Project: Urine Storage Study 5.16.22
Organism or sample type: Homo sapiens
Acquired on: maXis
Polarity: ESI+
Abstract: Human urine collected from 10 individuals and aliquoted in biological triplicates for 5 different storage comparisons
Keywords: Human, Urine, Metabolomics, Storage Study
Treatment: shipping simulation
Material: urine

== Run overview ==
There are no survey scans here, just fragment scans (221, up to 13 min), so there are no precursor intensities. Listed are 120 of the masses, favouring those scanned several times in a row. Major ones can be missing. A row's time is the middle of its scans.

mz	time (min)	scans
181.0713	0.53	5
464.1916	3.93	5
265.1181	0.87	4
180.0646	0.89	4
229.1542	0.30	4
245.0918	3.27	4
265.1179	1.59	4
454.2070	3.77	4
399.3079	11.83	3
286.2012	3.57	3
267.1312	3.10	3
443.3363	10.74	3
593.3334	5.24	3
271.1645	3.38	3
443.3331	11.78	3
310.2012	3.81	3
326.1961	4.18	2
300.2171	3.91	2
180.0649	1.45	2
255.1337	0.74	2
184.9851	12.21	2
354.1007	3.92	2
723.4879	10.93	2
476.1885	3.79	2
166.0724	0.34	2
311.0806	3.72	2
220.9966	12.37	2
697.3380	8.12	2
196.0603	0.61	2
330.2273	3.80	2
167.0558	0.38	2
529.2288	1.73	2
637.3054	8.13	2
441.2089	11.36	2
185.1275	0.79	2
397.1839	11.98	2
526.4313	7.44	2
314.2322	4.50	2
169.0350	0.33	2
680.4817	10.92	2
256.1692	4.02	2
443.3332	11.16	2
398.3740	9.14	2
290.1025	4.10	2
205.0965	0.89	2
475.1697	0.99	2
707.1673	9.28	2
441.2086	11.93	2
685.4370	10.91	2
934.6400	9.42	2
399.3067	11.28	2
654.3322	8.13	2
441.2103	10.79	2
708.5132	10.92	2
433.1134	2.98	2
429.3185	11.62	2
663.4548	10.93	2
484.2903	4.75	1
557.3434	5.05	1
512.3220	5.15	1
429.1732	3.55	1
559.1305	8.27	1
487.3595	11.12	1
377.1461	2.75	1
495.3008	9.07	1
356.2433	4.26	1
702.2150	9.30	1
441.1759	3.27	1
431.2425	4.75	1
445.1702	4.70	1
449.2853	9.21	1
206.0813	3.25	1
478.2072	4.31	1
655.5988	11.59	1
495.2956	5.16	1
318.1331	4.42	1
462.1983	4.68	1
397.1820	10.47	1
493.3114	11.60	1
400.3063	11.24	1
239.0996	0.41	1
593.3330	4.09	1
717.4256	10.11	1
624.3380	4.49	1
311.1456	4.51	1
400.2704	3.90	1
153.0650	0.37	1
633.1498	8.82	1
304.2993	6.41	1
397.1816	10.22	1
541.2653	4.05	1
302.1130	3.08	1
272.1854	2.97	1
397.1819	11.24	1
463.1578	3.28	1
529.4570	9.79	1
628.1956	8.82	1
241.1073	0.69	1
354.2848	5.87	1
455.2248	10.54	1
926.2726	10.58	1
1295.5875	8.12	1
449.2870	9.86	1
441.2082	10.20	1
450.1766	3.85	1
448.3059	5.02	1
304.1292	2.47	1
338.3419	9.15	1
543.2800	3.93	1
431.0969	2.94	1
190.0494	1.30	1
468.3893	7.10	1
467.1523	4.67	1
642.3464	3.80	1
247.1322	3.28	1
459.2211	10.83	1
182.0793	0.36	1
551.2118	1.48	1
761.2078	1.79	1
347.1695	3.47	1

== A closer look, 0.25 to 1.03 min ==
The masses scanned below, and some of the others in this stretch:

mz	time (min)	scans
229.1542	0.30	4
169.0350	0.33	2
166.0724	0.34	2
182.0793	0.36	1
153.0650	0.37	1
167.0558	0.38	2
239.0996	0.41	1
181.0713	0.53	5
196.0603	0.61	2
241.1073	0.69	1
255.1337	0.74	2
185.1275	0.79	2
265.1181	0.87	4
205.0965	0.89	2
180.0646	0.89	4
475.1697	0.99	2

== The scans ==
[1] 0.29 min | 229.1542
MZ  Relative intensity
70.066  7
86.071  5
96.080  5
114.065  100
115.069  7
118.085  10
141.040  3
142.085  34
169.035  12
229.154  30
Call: Tentatively Tmap, CC(C(=O)N1CCCC1C(=O)[O-])[N+](C)(C)C (C11H21N2O3, [M]+). A better scan would help confirm this.
Structure candidates, most likely first:
  Tmap, CC(C(=O)N1CCCC1C(=O)[O-])[N+](C)(C)C as [M]+: 0.59
  C[N+](C)(C)CCC(=O)N1CCCC1C(=O)O as [M]+ (in silico): 0.03
  something else: 0.38

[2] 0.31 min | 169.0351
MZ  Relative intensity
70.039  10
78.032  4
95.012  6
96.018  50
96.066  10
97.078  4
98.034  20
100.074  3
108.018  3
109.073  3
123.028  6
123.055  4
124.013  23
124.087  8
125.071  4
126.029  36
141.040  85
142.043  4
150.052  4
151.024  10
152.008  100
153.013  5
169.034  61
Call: Tentative: Uric acid (C5H4N4O3, [M+H]+), O=c1[nH]c(=O)c2[nH]c(=O)[nH]c2[nH]1, or a close isomer.

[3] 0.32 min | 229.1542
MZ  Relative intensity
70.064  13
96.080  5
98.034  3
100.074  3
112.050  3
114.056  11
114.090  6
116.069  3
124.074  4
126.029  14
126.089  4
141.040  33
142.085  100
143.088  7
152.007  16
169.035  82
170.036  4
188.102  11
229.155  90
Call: Assigned ions: 142.085 C7H12NO2+, 114.090 C6H12NO+, 114.056 C5H8NO2+, 70.064 C4H8N+. Tentatively Tmap, CC(C(=O)N1CCCC1C(=O)[O-])[N+](C)(C)C (C11H21N2O3, [M]+).
Structure candidates, most likely first:
  Tmap, CC(C(=O)N1CCCC1C(=O)[O-])[N+](C)(C)C as [M]+: 0.62
  C[N+](C)(C)CCC(=O)N1CCCC1C(=O)O as [M]+ (in silico): 0.03
  something else: 0.35

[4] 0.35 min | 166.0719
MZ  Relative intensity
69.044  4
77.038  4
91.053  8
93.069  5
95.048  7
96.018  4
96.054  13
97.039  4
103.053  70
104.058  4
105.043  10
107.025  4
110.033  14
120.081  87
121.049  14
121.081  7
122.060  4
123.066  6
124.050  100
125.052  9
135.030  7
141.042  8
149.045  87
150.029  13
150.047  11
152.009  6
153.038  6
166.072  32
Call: Precursor loses NH3 to 149.045, CH3NO to 121.049. C6H8N5O+; most likely C6H7N5O as [M+H]+. No structure assigned. A better scan would help confirm this.
Structure candidates for C6H7N5O [M+H]+, most likely first:
  1-Methylguanine, Cn1c(N)nc2nc[nH]c2c1=O: 0.10
  7-MeG, Cn1cnc2nc(N)nc(O)c21: 0.07
  2-amino-9-methanidyl-1,9-dihydropurin-9-ium-6-one, [CH2-][NH+]1C=Nc2c1nc(N)[nH]c2=O: 0.06
  Cn1c(=O)[nH]c2[nH]cnc2c1=N: 0.04
  3-Methyl-guanine, Cn1c(N)nc(=O)c2[nH]cnc21: 0.03
  something else: 0.70

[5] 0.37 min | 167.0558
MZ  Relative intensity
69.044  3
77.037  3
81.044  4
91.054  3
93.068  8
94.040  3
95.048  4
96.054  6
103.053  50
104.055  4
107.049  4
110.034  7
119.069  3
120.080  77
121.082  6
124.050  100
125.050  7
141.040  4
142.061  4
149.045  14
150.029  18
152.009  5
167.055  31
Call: C6H7N4O2+; most likely C6H6N4O2 as [M+H]+. No structure assigned.
Structure candidates for C6H6N4O2 [M+H]+, most likely first:
  3-Methylxanthine, Cn1c(=O)[nH]c(=O)c2[nH]cnc21: 0.17
  7-methylxanthine, Cn1cnc2nc(O)nc(O)c21: 0.09
  1-Methylxanthine, Cn1c(=O)[nH]c2nc[nH]c2c1=O: 0.07
  2-methoxy-1,7-dihydropurin-6-one, COc1nc2nc[nH]c2c(=O)[nH]1: 0.03
  something else: 0.64

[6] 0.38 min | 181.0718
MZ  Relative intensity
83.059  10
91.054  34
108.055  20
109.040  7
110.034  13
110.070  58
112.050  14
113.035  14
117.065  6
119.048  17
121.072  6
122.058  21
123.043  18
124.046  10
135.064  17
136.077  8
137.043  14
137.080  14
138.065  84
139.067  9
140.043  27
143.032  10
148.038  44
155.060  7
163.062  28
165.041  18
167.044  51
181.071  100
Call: Fragments: 163.062 C7H7N4O+, 138.065 C6H8N3O+, 110.070 C5H8N3+. Ion formula C7H9N4O2+; adduct and structure open.

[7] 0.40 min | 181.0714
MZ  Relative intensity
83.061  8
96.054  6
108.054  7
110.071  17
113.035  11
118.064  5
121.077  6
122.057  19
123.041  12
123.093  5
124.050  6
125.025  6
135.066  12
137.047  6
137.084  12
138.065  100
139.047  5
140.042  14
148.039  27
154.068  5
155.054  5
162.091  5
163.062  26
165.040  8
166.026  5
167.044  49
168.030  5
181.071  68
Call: Precursor loses HNCO to 138.065, CH2O2 to 135.066. Fragments: 138.065 C6H8N3O+, 110.071 C5H8N3+. C7H9N4O2+; most likely C7H8N4O2 as [M+H]+. No structure assigned.
Structure candidates for C7H8N4O2 [M+H]+, most likely first:
  Theobromine, Cn1cnc2c1c(=O)[nH]c(=O)n2C: 0.20
  something else: 0.80

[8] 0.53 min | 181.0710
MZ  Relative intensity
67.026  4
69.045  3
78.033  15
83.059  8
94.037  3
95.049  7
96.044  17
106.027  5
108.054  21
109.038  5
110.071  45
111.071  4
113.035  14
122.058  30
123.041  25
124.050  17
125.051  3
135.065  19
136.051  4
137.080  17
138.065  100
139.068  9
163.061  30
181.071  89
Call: Fragment formulas: 163.061 C7H7N4O+, 138.065 C6H8N3O+, 110.071 C5H8N3+. C7H8N4O2, [M+H]+: Theobromine or an isomer (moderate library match). Cn1cnc2c1c(=O)[nH]c(=O)n2C

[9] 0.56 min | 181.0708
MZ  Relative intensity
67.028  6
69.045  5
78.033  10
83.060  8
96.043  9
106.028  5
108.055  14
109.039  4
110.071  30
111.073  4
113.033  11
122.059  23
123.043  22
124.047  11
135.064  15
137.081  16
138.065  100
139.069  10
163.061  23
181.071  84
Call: Assigned product ions: 138.065 C6H8N3O+, 110.071 C5H8N3+. [M+H]+, C7H8N4O2, Cn1cnc2c1c(=O)[nH]c(=O)n2C, Theobromine [level 2] Regioisomers cannot be ruled out by MS2.

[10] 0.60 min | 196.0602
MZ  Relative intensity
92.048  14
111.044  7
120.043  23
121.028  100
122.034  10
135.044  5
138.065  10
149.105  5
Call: C9H10NO4+; most likely C9H9NO4 as [M+H]+. No structure assigned.
Structure candidates for C9H9NO4 [M+H]+, most likely first:
  Salicyluric acid, O=C(O)CNC(=O)c1ccccc1O: 0.09
  4-Hydroxyhippuric acid, O=C(O)CNC(=O)c1ccc(O)cc1: 0.05
  m-Hydroxyhippuric acid, O=C(O)CNC(=O)c1cccc(O)c1: 0.04
  something else: 0.82

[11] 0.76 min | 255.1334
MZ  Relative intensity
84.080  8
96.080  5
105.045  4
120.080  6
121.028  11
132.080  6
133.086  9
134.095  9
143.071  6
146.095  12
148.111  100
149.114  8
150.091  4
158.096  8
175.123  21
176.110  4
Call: Assigned ions: 175.123 C11H15N2+, 148.111 C10H14N+, 146.095 C10H12N+, 121.028 C7H5O2+. C12H19N2O4+; most likely C12H18N2O4 as [M+H]+. No structure assigned.

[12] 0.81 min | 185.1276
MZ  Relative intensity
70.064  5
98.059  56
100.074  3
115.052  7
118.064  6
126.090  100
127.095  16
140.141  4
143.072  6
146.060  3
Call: Fragments: 126.090 C7H12NO+, 118.064 C8H8N+, 98.059 C5H8NO+, 70.064 C4H8N+. Likely N-[3-(2-oxopyrrolidin-1-yl)propyl]acetamide, CC(=O)NCCCN1CCCC1=O (C9H16N2O2, [M+H]+).
Structure candidates for C9H16N2O2 [M+H]+, most likely first:
  N-[3-(2-oxopyrrolidin-1-yl)propyl]acetamide, CC(=O)NCCCN1CCCC1=O: 0.78
  something else: 0.22

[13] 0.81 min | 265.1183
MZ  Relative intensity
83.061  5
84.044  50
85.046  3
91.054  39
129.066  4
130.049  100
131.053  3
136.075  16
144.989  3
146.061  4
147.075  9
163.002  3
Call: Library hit: Phenylacetylglutamine; C13H16N2O4; [M+H]+; NC(=O)CCC(NC(=O)Cc1ccccc1)C(=O)O. No standard was run, so an isomer is possible.

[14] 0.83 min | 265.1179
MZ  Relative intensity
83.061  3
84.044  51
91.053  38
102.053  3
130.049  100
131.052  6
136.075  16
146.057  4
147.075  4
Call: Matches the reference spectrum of Phenylacetylglutamine. Formula C13H16N2O4, ion [M+H]+, structure NC(=O)CCC(NC(=O)Cc1ccccc1)C(=O)O. A positional isomer or stereoisomer could give the same spectrum.

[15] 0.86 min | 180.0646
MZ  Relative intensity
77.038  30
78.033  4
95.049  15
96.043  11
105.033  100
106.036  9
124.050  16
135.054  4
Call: Likely Hippuric acid, O=C(O)CNC(=O)c1ccccc1 (C9H9NO3, [M+H]+).
Structure candidates for C9H9NO3 [M+H]+, most likely first:
  Hippuric acid, O=C(O)CNC(=O)c1ccccc1: 0.79
  something else: 0.21

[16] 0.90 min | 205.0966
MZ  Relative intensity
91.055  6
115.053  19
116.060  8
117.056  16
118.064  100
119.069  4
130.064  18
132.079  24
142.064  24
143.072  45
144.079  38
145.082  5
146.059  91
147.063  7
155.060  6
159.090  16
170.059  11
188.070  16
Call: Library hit: Tryptophan; C11H12N2O2; [M+H]+; NC(Cc1c[nH]c2ccccc12)C(=O)O. No standard was run, so an isomer is possible.

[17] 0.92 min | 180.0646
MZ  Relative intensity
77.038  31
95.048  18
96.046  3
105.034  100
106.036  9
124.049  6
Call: Ion formula C9H10NO3+; adduct and structure open.

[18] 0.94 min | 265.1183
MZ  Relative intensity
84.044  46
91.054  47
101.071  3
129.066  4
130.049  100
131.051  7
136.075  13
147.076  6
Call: [M+H]+, C13H16N2O4, NC(=O)CCC(NC(=O)Cc1ccccc1)C(=O)O, Phenylacetylglutamine [level 2]

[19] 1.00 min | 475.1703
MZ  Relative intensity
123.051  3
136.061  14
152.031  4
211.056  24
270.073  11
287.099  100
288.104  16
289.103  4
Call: Ranked ion formulas (unconfirmed): C23H27N2O9+ 0.19. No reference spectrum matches.

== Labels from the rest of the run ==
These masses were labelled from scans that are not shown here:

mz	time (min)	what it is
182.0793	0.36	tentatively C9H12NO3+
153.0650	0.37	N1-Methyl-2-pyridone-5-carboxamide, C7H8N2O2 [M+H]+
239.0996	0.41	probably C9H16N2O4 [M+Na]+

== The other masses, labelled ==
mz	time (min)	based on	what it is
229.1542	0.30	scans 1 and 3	tentatively Tmap, C11H21N2O3 [M]+
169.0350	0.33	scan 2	tentatively Uric acid or an isomer, C5H4N4O3 [M+H]+
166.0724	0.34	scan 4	probably C6H7N5O [M+H]+
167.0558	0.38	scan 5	probably C6H6N4O2 [M+H]+
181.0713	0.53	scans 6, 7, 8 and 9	putatively Theobromine, C7H8N4O2 [M+H]+
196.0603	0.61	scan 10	probably C9H9NO4 [M+H]+
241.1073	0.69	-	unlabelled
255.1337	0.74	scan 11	probably C12H18N2O4 [M+H]+
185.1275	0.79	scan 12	likely N-[3-(2-oxopyrrolidin-1-yl)propyl]acetamide, C9H16N2O2 [M+H]+
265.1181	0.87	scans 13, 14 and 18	putatively Phenylacetylglutamine, C13H16N2O4 [M+H]+
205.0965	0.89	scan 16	putatively Tryptophan, C11H12N2O2 [M+H]+
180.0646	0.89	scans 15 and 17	likely Hippuric acid, C9H9NO3 [M+H]+
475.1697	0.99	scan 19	unlabelled